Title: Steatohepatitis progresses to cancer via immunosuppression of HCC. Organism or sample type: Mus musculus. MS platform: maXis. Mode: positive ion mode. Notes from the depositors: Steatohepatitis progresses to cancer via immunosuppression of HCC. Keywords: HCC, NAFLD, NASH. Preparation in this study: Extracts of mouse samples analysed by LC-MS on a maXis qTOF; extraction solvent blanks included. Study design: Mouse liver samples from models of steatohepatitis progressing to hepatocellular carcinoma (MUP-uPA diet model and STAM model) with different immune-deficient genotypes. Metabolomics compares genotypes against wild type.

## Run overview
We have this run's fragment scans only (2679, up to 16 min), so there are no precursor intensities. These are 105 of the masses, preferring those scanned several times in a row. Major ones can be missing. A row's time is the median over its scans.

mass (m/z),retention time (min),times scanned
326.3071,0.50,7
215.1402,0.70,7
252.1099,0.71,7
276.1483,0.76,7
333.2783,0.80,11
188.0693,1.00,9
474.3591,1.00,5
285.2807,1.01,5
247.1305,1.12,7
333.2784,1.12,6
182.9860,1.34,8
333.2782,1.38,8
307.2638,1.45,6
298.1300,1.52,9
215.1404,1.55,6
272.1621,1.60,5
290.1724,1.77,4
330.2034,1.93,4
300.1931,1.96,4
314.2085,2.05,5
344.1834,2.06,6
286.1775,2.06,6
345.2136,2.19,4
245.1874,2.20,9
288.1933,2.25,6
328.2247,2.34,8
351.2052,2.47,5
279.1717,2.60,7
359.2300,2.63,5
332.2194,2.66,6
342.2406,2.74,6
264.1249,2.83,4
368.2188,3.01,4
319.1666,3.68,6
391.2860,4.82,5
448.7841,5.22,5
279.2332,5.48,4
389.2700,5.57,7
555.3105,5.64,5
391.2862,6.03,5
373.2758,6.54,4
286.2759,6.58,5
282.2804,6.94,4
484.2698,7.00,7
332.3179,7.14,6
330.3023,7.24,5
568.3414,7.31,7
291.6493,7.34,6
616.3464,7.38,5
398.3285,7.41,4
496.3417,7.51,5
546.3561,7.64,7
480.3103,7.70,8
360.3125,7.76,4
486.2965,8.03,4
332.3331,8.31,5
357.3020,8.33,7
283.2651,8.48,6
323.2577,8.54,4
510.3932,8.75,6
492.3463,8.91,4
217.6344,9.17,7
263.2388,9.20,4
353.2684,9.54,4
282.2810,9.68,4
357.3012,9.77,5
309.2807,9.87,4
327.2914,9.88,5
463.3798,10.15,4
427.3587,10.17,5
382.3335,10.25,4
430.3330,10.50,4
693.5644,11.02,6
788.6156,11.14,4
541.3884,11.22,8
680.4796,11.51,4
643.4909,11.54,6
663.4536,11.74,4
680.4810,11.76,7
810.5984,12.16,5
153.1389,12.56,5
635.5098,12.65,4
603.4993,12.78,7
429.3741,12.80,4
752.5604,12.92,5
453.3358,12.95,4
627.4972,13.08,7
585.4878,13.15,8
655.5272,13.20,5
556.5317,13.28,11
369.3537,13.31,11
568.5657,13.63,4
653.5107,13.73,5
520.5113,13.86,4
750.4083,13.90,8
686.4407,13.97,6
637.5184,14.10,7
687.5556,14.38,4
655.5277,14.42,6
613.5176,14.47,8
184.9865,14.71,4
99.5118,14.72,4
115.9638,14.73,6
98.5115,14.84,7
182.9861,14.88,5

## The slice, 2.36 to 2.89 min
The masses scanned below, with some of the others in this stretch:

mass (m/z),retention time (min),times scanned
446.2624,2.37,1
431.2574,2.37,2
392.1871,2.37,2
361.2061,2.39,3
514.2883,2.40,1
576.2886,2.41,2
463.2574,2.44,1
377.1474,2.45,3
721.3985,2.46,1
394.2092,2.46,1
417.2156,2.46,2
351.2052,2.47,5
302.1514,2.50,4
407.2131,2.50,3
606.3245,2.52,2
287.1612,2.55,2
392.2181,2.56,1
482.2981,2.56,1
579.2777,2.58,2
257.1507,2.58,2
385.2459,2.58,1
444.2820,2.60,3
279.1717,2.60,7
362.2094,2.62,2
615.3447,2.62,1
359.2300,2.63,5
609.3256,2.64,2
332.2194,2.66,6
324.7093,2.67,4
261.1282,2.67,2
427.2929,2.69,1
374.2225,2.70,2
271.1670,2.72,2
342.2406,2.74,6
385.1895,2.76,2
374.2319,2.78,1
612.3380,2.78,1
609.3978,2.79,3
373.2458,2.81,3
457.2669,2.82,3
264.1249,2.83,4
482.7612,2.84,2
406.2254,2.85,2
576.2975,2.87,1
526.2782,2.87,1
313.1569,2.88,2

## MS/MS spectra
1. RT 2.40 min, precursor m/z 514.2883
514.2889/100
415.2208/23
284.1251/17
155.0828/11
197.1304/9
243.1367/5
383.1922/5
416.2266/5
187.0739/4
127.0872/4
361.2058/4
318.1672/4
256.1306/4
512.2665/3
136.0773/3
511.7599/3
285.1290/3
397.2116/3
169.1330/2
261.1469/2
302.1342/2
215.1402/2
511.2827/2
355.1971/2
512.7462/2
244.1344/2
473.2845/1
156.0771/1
Ion C23H40N5O8+, likely [M+H]+ of C23H39N5O8; structure open. Confidence 0.93.
Fragment ions: 514.2889 C23H40N5O8+ precursor; 415.2208 C18H31N4O7+ (C5H9NO lost); 383.1922 C17H27N4O6+; 355.1971 C16H27N4O5+; 318.1672 C13H24N3O6+; 302.1342 C12H20N3O6+; 284.1251 C12H18N3O5+; 256.1306 C11H18N3O4+; 244.1344 C15H18NO2+; 215.1402 C10H19N2O3+; 187.0739 C10H9N3O+•; 169.1330 C9H17N2O+; 156.0771 C6H10N3O2+; 155.0828 C7H11N2O2+; 127.0872 C6H11N2O+

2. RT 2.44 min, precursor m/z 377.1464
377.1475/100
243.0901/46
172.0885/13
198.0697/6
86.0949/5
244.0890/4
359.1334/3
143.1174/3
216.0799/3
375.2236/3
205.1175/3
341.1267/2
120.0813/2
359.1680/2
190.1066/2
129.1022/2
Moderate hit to Riboflavin, O=c1[nH]c(=O)nc2n(CC(O)C(O)C(O)CO)c3cc(C)c(C)cc3nc1-2; C17H20N4O6 as [M+H]+. The formula is firmer than the structure.
Fragment ions: 377.1475 C17H21N4O6+ precursor; 359.1334 C17H19N4O5+ (H2O lost); 341.1267 C17H17N4O4+ (2 H2O lost); 243.0901 C14H13NO3+•

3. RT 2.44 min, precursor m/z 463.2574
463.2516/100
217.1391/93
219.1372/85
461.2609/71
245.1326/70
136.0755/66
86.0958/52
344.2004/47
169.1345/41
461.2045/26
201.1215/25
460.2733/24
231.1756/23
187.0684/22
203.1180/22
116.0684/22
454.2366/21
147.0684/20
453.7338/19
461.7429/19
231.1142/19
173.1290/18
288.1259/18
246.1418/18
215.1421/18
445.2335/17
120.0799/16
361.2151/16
By mass alone: 86.0958 C5H12N+. Formula: undetermined. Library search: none.

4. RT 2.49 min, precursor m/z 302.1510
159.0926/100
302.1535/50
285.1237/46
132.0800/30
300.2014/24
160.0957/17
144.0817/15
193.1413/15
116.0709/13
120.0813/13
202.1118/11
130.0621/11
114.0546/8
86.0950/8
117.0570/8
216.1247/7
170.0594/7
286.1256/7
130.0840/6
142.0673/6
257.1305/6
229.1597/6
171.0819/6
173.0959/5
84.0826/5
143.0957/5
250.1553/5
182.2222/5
Composition C16H20N3O3+; not identified further. Confidence 1.00.
Fragment ions: 302.1535 C16H20N3O3+ precursor; 285.1237 C16H17N2O3+ (NH3 lost); 257.1305 C15H17N2O2+ (CH3NO lost); 202.1118 C12H14N2O+•; 173.0959 C12H13O+; 171.0819 C12H11O+; 170.0594 C11H8NO+; 159.0926 C10H11N2+; 144.0817 C10H10N+; 132.0800 C9H10N+; 130.0621 C4H8N3O2+; 120.0813 C8H10N+; 116.0709 C5H10NO2+; 114.0546 C5H8NO2+

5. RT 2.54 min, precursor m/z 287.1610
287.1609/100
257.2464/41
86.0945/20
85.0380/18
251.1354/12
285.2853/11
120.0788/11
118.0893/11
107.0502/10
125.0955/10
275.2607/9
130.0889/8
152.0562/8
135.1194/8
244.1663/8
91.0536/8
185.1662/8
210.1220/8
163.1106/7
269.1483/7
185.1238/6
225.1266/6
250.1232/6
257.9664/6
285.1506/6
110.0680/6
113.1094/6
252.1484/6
Tentative composition C13H23N2O5+. The call may need more than this one scan.

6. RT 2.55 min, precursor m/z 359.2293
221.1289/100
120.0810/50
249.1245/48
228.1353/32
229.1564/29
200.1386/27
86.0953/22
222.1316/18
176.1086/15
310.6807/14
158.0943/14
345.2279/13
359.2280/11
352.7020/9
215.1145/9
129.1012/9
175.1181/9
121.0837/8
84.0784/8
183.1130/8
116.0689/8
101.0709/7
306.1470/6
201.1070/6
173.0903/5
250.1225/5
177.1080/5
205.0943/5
Ion C16H31N4O5+, likely [M+H]+ of C16H30N4O5; structure open. This scan alone may not settle the call. Confidence 0.90.
Fragment ions: 359.2280 C16H31N4O5+ precursor; 249.1245 C13H17N2O3+; 229.1564 C11H21N2O3+; 228.1353 C10H18N3O3+; 215.1145 C8H15N4O3+; 205.0943 C6H13N4O4+; 200.1386 C9H18N3O2+; 183.1130 C9H15N2O2+; 176.1086 C11H14NO+; 175.1181 C6H15N4O2+; 120.0810 C8H10N+; 101.0709 C4H9N2O+

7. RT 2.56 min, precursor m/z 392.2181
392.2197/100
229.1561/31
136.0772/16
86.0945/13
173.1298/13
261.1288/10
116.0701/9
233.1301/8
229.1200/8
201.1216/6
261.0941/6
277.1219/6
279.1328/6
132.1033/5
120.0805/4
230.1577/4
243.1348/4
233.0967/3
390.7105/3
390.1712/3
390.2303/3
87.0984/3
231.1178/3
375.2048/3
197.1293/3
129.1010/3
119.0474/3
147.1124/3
Ion C20H30N3O5+, likely [M+H]+ of C20H29N3O5; structure open. Confidence 0.74.
Candidates for C20H29N3O5 [M+H]+, with the chance of each: Tyr-Pro-Ile, CCC(C)C(NC(=O)C1CCCN1C(=O)C(N)Cc1ccc(O)cc1)C(=O)O (0.08); Tyr-Pro-Leu, CC(C)CC(NC(=O)C1CCCN1C(=O)C(N)Cc1ccc(O)cc1)C(=O)O (0.07); something else (0.85)
Fragment ions: 392.2197 C20H30N3O5+ precursor; 279.1328 C14H19N2O4+; 277.1219 C19H17O2+; 261.1288 C19H17O+; 243.1348 C11H19N2O4+; 233.1301 C13H17N2O2+; 233.0967 C17H13O+; 231.1178 C18H15+; 229.1561 C11H21N2O3+; 229.1200 C10H17N2O4+; 197.1293 C10H17N2O2+; 173.1298 C8H17N2O2+; 147.1124 C6H15N2O2+; 136.0772 C8H10NO+; 132.1033 C6H14NO2+; 120.0805 C8H10N+; 116.0701 C5H10NO2+

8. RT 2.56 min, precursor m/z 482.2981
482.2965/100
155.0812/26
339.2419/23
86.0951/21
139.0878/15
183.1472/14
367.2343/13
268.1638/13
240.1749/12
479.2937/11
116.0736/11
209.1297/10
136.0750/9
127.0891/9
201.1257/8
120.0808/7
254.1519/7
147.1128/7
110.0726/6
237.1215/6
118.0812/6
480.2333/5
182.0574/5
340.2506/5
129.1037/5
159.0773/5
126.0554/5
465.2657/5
Ion C23H40N5O6+, likely [M+H]+ of C23H39N5O6; structure open. Confidence 0.91. Likely class: Polypeptides. This scan alone may not settle the call.
Fragment ions: 482.2965 C23H40N5O6+ precursor; 367.2343 C18H31N4O4+; 240.1749 C17H22N+; 209.1297 C11H17N2O2+; 201.1257 C12H15N3+•; 182.0574 C7H8N3O3+; 159.0773 C6H11N2O3+; 155.0812 C7H11N2O2+; 147.1128 C6H15N2O2+; 139.0878 C7H11N2O+; 136.0750 C8H10NO+; 129.1037 C6H13N2O+; 126.0554 C6H8NO2+; 120.0808 C8H10N+

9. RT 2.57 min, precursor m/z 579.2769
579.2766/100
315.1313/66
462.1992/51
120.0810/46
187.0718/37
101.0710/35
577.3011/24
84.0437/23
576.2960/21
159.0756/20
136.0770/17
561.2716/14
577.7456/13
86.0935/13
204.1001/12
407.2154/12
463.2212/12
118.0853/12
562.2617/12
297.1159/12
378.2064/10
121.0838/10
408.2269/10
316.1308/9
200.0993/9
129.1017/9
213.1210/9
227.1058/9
Ion C26H39N6O9+, likely [M+H]+ of C26H38N6O9; structure open. This scan alone may not settle the call. Confidence 0.72.
Fragment ions: 579.2766 C26H39N6O9+ precursor; 561.2716 C26H37N6O8+ (H2O lost); 463.2212 C22H31N4O7+; 462.1992 C21H28N5O7+; 407.2154 C16H31N4O8+; 316.1308 C16H18N3O4+; 315.1313 C12H19N4O6+; 213.1210 C5H17N4O5+; 136.0770 C8H10NO+; 129.1017 C6H13N2O+; 120.0810 C8H10N+; 101.0710 C4H9N2O+; 84.0437 C4H6NO+

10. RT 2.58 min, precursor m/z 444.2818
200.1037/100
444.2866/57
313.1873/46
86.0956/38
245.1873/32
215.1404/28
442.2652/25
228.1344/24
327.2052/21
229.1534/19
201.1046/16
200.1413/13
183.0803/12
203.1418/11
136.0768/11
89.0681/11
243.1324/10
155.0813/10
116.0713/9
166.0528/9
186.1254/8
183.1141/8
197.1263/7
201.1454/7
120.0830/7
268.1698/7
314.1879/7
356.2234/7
By mass alone: 136.0768 C8H10NO+, 116.0713 C5H10NO2+, 86.0956 C5H12N+. Possible markers: 86.0956 (leucine or isoleucine immonium). Formula: undetermined. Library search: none.

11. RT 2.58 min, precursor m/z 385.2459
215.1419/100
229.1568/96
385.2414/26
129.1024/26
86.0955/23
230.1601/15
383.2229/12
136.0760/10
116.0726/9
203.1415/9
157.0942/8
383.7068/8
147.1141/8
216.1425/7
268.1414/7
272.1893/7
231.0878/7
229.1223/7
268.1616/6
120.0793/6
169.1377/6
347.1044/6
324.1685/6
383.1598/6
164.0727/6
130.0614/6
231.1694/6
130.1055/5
Ion C18H33N4O5+, likely [M+H]+ of C18H32N4O5; structure open. Confidence 0.89.
Fragment ions: 385.2414 C18H33N4O5+ precursor; 231.1694 C11H23N2O3+; 229.1568 C11H21N2O3+; 229.1223 C15H17O2+; 215.1419 C15H19O+; 147.1141 C6H15N2O2+; 136.0760 C8H10NO+; 130.0614 C4H8N3O2+; 129.1024 C6H13N2O+; 86.0955 C5H12N+

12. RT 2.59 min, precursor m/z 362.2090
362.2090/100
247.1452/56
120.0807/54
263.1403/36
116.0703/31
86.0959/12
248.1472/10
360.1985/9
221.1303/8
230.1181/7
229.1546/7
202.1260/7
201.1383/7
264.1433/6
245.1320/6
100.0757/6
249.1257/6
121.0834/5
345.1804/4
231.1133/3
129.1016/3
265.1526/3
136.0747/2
[M+H]+ of C19H27N3O4; a weak lead is Val-Phe-Pro, CC(C)C(N)C(=O)NC(Cc1ccccc1)C(=O)N1CCCC1C(=O)O or something close to it. Confidence 0.51.
Fragment ions: 362.2090 C19H28N3O4+ precursor; 345.1804 C19H25N2O4+ (NH3 lost); 263.1403 C14H19N2O3+ (C5H9NO lost); 249.1257 C13H17N2O3+; 247.1452 C14H19N2O2+; 231.1133 C13H15N2O2+; 230.1181 C14H16NO2+; 229.1546 C11H21N2O3+; 221.1303 C12H17N2O2+; 201.1383 C13H17N2+; 129.1016 C6H13N2O+; 120.0807 C8H10N+; 116.0703 C5H10NO2+; 100.0757 C5H10NO+; 86.0959 C5H12N+

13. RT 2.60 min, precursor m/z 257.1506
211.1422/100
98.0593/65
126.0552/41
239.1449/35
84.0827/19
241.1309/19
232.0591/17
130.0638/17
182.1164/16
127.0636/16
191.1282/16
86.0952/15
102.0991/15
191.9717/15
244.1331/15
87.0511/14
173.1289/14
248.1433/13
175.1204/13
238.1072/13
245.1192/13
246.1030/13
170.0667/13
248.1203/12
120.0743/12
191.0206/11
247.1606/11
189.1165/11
Ion C12H21N2O4+, likely [M+H]+ of C12H20N2O4; structure open.

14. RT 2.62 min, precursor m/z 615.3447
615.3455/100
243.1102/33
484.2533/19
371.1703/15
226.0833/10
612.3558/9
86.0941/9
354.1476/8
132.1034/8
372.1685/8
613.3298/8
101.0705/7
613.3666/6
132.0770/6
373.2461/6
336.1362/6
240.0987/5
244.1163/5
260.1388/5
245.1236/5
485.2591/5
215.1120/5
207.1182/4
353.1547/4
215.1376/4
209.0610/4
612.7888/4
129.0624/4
By mass alone: 101.0705 C4H9N2O+. Formula: undetermined. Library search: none.

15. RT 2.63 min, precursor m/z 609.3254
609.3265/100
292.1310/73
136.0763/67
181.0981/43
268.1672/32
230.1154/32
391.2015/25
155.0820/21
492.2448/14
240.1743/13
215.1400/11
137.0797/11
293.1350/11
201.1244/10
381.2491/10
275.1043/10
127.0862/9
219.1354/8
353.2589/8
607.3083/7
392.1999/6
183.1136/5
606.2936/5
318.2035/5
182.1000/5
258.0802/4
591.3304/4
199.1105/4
Ion C28H45N6O9+, likely [M+H]+ of C28H44N6O9; structure open. Confidence 0.96. Likely class: Carboxylic acids and derivatives.
Candidates for C28H44N6O9 [M+H]+, with the chance of each: CC(C)C(NC(=O)C(NC(=O)C(NC(=O)C(CCC(N)=O)NC(=O)C(N)Cc1ccc(O)cc1)C(C)C)C(C)O)C(=O)O (in silico) (0.09); CC(C)C(NC(=O)C(CCC(N)=O)NC(=O)C(N)Cc1ccc(O)cc1)C(=O)NC(C(=O)NC(C(=O)O)C(C)O)C(C)C (in silico) (0.03); something else (0.88)
Fragment ions: 609.3265 C28H45N6O9+ precursor; 492.2448 C23H34N5O7+; 391.2015 C21H29NO6+•; 353.2589 C23H33N2O+; 318.2035 C14H28N3O5+; 292.1310 C14H18N3O4+; 268.1672 C13H22N3O3+; 240.1743 C17H22N+; 215.1400 C10H19N2O3+; 201.1244 C9H17N2O3+; 183.1136 C9H15N2O2+; 181.0981 C9H13N2O2+; 155.0820 C7H11N2O2+; 136.0763 C8H10NO+; 127.0862 C6H11N2O+

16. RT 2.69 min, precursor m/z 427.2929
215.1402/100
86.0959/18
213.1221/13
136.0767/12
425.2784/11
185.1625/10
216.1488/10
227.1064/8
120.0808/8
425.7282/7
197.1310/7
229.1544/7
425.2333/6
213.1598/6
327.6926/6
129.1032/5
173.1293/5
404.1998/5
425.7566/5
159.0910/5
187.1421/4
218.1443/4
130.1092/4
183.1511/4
Ion C21H39N4O5+, likely [M+H]+ of C21H38N4O5; structure open. Confidence 0.93.
Fragment ions: 229.1544 C11H21N2O3+; 227.1064 C15H15O2+; 216.1488 C13H18N3+; 215.1402 C10H19N2O3+; 213.1598 C11H21N2O2+; 173.1293 C8H17N2O2+; 159.0910 C10H11N2+; 136.0767 C8H10NO+; 129.1032 C6H13N2O+; 120.0808 C8H10N+; 86.0959 C5H12N+

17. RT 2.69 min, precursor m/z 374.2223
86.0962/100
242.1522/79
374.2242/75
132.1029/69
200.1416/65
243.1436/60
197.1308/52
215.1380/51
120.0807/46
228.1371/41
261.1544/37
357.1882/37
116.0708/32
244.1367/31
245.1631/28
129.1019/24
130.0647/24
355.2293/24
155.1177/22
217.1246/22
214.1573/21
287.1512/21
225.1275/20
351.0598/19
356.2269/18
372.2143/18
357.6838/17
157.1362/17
By mass alone: 132.1029 C6H14NO2+, 120.0807 C8H10N+, 116.0708 C5H10NO2+, 86.0962 C5H12N+. Possible markers: 120.0807 (phenylalanine immonium), 86.0962 (leucine or isoleucine immonium). Formula: undetermined. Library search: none.

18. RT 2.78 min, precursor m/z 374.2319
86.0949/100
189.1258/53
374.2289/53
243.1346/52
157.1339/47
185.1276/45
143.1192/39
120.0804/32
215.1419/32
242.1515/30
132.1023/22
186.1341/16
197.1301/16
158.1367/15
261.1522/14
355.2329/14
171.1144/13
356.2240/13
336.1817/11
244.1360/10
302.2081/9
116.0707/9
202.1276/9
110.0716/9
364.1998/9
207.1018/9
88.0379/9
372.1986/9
Tentative composition C17H32N3O6+. Confidence 0.59.
Fragment ions: 374.2289 C17H32N3O6+ precursor; 302.2081 C14H28N3O4+ (C3H4O2 lost); 243.1346 C11H19N2O4+; 242.1515 C11H20N3O3+; 215.1419 C15H19O+; 197.1301 C10H17N2O2+; 189.1258 C11H15N3+•; 185.1276 C9H17N2O2+; 171.1144 C8H15N2O2+; 157.1339 C8H17N2O+; 143.1192 C7H15N2O+; 132.1023 C6H14NO2+; 120.0804 C8H10N+; 116.0707 C5H10NO2+; 110.0716 C5H8N3+

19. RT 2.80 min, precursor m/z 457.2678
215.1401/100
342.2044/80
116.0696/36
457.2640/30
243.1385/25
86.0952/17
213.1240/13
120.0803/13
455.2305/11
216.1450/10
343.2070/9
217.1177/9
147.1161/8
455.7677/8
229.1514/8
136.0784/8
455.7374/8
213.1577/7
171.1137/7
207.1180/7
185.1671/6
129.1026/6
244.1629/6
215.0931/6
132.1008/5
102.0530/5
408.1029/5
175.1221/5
Ion C21H37N4O7+, likely [M+H]+ of C21H36N4O7; structure open. Confidence 0.94. Likely class: Carboxylic acids and derivatives.
Candidates for C21H36N4O7 [M+H]+, with the chance of each: CC(C)CC(NC(=O)C(N)CCC(=O)O)C(=O)NC(C(=O)N1CCCC1C(=O)O)C(C)C (in silico) (0.07); CCC(C)C(NC(=O)C(N)CCC(=O)O)C(=O)NC(C(=O)N1CCCC1C(=O)O)C(C)C (in silico) (0.06); something else (0.87)
Fragment ions: 457.2640 C21H37N4O7+ precursor; 342.2044 C16H28N3O5+; 243.1385 C16H19O2+; 217.1177 C9H17N2O4+; 215.1401 C10H19N2O3+; 213.1240 C10H17N2O3+; 207.1180 C16H15+; 175.1221 C11H15N2+; 171.1137 C8H15N2O2+; 147.1161 C11H15+; 129.1026 C6H13N2O+; 120.0803 C8H10N+

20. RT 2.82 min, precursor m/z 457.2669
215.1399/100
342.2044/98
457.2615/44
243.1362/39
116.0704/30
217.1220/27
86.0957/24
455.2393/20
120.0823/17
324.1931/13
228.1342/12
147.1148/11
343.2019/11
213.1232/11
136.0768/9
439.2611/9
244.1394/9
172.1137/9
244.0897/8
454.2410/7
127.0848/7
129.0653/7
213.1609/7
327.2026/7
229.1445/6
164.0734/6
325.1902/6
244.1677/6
Ion C21H37N4O7+, likely [M+H]+ of C21H36N4O7; structure open. Confidence 0.95.
Candidates for C21H36N4O7 [M+H]+, with the chance of each: CC(C)CC(NC(=O)C(N)CCC(=O)O)C(=O)NC(C(=O)N1CCCC1C(=O)O)C(C)C (in silico) (0.07); CCC(C)C(NC(=O)C(N)CCC(=O)O)C(=O)NC(C(=O)N1CCCC1C(=O)O)C(C)C (in silico) (0.06); something else (0.87)
Fragment ions: 457.2615 C21H37N4O7+ precursor; 343.2019 C20H27N2O3+; 327.2026 C15H27N4O4+; 324.1931 C16H26N3O4+; 243.1362 C11H19N2O4+; 228.1342 C10H18N3O3+; 217.1220 C14H17O2+; 215.1399 C10H19N2O3+; 213.1609 C11H21N2O2+; 213.1232 C10H17N2O3+; 172.1137 C12H14N+; 136.0768 C8H10NO+; 129.0653 C5H9N2O2+; 120.0823 C8H10N+; 116.0704 C5H10NO2+; 86.0957 C5H12N+

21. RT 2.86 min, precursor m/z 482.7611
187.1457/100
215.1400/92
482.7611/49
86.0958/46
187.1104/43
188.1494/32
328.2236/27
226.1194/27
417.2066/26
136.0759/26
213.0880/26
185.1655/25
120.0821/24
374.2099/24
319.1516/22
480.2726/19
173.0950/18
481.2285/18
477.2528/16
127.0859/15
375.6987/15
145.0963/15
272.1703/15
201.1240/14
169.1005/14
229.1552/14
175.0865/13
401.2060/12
By mass alone: 145.0963 C6H13N2O2+, 120.0821 C8H10N+, 86.0958 C5H12N+. Possible markers: 120.0821 (phenylalanine immonium), 86.0958 (leucine or isoleucine immonium). Formula: undetermined. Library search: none.

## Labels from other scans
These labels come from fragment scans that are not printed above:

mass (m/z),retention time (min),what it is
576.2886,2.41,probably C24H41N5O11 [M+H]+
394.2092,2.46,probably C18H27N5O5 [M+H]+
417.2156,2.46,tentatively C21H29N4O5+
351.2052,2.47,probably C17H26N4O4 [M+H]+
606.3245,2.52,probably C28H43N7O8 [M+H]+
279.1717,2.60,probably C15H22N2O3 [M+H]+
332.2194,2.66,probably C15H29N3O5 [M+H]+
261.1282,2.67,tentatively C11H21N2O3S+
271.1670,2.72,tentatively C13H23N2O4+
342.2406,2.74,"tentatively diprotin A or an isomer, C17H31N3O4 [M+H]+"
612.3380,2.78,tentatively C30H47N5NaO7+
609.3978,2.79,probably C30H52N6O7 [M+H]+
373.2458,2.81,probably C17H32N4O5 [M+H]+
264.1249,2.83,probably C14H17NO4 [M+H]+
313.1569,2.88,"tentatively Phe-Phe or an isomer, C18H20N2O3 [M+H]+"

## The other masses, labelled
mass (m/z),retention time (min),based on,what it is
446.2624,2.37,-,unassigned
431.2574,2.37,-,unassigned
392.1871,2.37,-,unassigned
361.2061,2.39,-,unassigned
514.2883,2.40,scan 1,probably C23H39N5O8 [M+H]+
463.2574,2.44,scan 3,unassigned
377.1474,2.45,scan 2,"tentatively Riboflavin or an isomer, C17H20N4O6 [M+H]+"
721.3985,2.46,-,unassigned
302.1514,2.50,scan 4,C16H20N3O3+
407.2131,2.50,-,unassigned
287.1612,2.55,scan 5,tentatively C13H23N2O5+
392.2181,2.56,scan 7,probably C20H29N3O5 [M+H]+
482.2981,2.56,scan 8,probably C23H39N5O6 [M+H]+
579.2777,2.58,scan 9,probably C26H38N6O9 [M+H]+
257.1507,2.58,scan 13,probably C12H20N2O4 [M+H]+
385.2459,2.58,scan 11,probably C18H32N4O5 [M+H]+
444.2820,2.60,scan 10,unassigned
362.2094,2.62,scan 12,"tentatively Val-Phe-Pro or an isomer, C19H27N3O4 [M+H]+"
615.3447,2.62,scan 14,unassigned
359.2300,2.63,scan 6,probably C16H30N4O5 [M+H]+
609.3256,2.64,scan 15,probably C28H44N6O9 [M+H]+
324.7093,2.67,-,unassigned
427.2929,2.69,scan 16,probably C21H38N4O5 [M+H]+
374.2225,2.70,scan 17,unassigned
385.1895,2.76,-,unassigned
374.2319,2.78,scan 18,tentatively C17H32N3O6+
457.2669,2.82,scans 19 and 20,probably C21H36N4O7 [M+H]+
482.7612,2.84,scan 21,unassigned
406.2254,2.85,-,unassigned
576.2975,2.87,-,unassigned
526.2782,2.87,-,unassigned